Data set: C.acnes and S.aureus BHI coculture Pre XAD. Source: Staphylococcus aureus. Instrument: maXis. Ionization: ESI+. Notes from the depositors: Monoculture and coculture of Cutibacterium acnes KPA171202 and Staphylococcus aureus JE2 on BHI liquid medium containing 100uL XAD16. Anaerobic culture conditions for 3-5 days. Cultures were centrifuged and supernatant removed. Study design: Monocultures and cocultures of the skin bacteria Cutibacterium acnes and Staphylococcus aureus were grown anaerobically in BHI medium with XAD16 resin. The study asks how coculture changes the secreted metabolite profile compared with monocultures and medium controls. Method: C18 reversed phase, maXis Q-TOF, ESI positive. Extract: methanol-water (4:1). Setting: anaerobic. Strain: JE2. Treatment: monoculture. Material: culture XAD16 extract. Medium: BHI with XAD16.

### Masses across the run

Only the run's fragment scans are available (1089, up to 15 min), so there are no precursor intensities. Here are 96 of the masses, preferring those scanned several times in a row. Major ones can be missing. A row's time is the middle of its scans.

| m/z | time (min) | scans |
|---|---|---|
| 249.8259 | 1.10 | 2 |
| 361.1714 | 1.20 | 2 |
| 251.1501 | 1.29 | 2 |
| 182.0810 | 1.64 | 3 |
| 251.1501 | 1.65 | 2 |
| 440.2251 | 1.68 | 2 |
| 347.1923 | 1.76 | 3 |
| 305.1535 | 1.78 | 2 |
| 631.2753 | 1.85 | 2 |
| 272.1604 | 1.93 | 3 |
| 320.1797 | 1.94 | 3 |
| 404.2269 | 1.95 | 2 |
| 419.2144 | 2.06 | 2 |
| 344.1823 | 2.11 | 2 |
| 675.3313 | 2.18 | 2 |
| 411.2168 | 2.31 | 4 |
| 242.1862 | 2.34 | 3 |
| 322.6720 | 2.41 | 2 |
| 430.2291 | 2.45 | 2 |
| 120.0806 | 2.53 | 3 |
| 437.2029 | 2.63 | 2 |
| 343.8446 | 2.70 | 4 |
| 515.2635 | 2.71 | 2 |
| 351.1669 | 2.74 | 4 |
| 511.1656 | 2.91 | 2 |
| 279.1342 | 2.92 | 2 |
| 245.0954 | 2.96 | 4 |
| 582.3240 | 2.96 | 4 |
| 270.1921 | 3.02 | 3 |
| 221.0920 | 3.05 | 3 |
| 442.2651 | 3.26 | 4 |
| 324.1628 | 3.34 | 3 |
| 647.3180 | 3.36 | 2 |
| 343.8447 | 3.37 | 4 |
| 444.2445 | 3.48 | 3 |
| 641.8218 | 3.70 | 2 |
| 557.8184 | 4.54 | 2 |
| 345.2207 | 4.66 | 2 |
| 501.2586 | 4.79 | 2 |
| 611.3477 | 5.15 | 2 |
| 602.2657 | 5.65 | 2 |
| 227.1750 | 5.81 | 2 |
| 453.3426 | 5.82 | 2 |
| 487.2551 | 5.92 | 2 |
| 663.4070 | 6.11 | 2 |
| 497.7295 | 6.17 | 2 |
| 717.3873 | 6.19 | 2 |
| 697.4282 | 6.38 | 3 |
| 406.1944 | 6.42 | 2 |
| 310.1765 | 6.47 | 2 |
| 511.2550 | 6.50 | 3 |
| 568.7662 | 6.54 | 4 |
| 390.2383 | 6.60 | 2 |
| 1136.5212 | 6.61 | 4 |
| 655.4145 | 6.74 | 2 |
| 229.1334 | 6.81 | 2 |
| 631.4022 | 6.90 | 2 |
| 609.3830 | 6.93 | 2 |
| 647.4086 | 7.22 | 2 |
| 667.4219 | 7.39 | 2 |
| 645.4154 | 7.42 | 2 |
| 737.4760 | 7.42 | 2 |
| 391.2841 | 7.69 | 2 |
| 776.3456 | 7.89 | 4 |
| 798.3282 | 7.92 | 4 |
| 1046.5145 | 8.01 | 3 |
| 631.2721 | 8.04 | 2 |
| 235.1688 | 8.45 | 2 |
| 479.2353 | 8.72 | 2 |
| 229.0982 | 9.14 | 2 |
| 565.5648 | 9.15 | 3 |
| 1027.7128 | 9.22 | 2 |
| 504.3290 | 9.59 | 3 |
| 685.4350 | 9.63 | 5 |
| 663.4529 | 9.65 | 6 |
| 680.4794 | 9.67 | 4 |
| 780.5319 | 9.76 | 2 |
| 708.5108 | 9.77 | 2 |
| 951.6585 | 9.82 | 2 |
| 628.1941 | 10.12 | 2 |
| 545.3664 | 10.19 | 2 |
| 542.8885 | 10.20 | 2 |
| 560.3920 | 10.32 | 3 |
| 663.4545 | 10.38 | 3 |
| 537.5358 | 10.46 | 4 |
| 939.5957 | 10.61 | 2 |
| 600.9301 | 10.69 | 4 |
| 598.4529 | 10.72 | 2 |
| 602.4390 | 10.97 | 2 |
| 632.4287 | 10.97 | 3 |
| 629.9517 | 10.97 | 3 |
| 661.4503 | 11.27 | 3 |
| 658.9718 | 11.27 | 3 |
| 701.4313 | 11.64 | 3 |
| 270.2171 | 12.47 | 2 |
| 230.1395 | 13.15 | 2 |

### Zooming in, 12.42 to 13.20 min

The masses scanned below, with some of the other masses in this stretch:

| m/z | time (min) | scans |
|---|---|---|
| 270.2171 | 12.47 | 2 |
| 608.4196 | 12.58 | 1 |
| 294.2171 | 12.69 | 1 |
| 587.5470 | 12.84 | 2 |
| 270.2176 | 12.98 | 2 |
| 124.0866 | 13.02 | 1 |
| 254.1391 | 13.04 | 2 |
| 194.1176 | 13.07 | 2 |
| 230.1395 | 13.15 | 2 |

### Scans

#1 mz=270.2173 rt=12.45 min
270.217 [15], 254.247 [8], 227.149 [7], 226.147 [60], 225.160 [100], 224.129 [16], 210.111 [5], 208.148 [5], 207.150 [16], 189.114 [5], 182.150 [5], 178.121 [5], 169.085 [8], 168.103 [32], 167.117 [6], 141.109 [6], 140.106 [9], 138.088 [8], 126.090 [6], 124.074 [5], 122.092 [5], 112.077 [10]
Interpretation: Tentative composition C14H28N3O2+. A better scan would help confirm this.

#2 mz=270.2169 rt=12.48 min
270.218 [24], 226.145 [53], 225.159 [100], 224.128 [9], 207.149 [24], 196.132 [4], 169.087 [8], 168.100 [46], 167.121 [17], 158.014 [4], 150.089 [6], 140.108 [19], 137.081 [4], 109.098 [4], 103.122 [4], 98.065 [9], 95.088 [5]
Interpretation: Tentative composition C14H28N3O2+. A better scan would help confirm this.

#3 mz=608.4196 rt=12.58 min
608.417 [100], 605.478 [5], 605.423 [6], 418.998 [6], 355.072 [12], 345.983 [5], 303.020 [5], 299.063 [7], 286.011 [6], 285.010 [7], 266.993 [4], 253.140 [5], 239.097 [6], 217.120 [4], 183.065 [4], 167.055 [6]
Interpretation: Likely siloxane background ion. A better scan would help confirm this. (p = 0.93)

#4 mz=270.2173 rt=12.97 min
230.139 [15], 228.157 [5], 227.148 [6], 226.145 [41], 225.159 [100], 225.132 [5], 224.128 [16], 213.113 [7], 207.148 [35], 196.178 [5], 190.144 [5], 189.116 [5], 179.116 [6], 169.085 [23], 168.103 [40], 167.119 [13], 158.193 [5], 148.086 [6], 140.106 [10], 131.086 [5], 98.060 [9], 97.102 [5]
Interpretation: C14H28N3O2+; most likely C14H27N3O2 as [M+H]+. No structure assigned. A better scan would help confirm this. (p = 0.80).
Peak assignments:
98.060 C5H8NO+
131.086 C10H11+
140.106 C8H14NO+
148.086 C8H10N3+
167.119 C9H15N2O+
168.103 C9H14NO2+
225.159 C12H21N2O2+ (loss of C2H7N)

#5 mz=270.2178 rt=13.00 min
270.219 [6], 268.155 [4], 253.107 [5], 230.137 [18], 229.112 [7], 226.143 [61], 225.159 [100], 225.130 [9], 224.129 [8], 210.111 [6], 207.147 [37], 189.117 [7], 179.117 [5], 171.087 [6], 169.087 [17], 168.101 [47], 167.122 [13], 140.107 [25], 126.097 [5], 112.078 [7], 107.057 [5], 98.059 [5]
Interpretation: Tentative composition C14H28N3O2+. A better scan would help confirm this.

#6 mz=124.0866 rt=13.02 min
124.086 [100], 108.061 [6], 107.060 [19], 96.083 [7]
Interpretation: C6H10N3+; most likely C6H9N3 as [M+H]+. No structure assigned. (p = 0.90).
Peak assignments:
107.060 C6H7N2+ (loss of NH3)
124.086 C6H10N3+ precursor
Possible structures for C6H9N3 [M+H]+ (probability):
34% benzene-1,3,5-triamine, Nc1cc(N)cc(N)c1
14% benzene-1,2,4-triamine, Nc1ccc(N)c(N)c1
52% something else

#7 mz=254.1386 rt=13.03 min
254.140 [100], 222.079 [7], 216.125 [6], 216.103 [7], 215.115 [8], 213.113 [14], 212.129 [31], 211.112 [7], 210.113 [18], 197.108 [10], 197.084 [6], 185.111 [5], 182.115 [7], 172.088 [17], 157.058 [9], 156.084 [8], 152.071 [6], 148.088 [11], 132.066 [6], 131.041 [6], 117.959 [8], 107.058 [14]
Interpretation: Composition C14H16N5+; not identified further. A better scan would help confirm this.

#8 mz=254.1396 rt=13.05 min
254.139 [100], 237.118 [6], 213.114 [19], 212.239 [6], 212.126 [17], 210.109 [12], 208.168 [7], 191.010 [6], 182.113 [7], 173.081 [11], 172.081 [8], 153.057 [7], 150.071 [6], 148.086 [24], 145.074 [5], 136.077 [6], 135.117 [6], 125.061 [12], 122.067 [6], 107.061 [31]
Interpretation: Tentative composition C14H16N5+.

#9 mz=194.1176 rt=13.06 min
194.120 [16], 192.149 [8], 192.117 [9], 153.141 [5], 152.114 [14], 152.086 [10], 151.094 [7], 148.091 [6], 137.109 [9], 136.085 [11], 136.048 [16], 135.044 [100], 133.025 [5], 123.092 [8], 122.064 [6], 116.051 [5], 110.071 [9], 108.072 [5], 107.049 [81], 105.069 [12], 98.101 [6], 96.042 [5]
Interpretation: Composition C11H16NO2+; not identified further. A better scan would help confirm this. (p = 0.98).
Peak assignments:
105.069 C8H9+ (loss of C3H7NO2)
107.049 C7H7O+ (loss of C4H9NO)
135.044 C8H7O2+ (loss of C3H9N)
Possible structures for C11H16NO2 [M]+ (probability):
24% (4-carboxyphenyl)methyl-trimethylazanium, C[N+](C)(C)Cc1ccc(C(=O)O)cc1
76% something else

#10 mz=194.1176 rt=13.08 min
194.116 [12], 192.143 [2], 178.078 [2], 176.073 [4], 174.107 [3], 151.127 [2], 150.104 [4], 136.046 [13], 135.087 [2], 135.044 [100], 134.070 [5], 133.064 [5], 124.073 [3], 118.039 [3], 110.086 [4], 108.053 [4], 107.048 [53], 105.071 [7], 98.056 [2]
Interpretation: Composition C11H16NO2+; not identified further. A better scan would help confirm this. (p = 0.98).
Peak assignments:
105.071 C8H9+ (loss of C3H7NO2)
133.064 C9H9O+ (loss of C2H7NO)
135.044 C8H7O2+ (loss of C3H9N)
194.116 C11H16NO2+ precursor
Possible structures for C11H16NO2 [M]+ (probability):
24% (4-carboxyphenyl)methyl-trimethylazanium, C[N+](C)(C)Cc1ccc(C(=O)O)cc1
76% something else

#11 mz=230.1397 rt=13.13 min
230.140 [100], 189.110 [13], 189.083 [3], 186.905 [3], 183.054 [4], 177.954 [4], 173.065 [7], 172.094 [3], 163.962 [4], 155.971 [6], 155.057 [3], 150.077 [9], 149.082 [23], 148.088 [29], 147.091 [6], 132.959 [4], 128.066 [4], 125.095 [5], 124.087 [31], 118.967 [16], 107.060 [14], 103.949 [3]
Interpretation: Composition C12H16N5+; not identified further. A better scan would help confirm this.

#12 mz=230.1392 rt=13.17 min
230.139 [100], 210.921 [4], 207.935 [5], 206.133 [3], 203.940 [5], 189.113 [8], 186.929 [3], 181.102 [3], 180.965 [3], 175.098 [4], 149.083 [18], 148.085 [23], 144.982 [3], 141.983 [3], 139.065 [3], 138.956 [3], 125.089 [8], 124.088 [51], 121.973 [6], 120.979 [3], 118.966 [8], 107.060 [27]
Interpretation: Tentative composition C12H16N5+. This ion alone may not settle the call. (p = 0.77).
Peak assignments:
107.060 C6H7N2+
124.088 C6H10N3+
175.098 C9H11N4+ (loss of C3H5N)
189.113 C10H13N4+ (loss of C2H3N)
230.139 C12H16N5+ precursor

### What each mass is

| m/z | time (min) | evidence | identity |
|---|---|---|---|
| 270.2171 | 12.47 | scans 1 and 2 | tentatively C14H28N3O2+ |
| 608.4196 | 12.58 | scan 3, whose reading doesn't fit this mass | unlabelled |
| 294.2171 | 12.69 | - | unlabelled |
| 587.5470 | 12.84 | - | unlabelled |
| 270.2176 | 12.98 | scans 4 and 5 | probably C14H27N3O2 [M+H]+ |
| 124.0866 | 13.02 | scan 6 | probably C6H9N3 [M+H]+ |
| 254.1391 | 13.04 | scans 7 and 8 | probably C14H16N5+ |
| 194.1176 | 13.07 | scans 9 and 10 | probably C11H16NO2+ |
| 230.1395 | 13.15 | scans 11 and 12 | probably C12H16N5+ |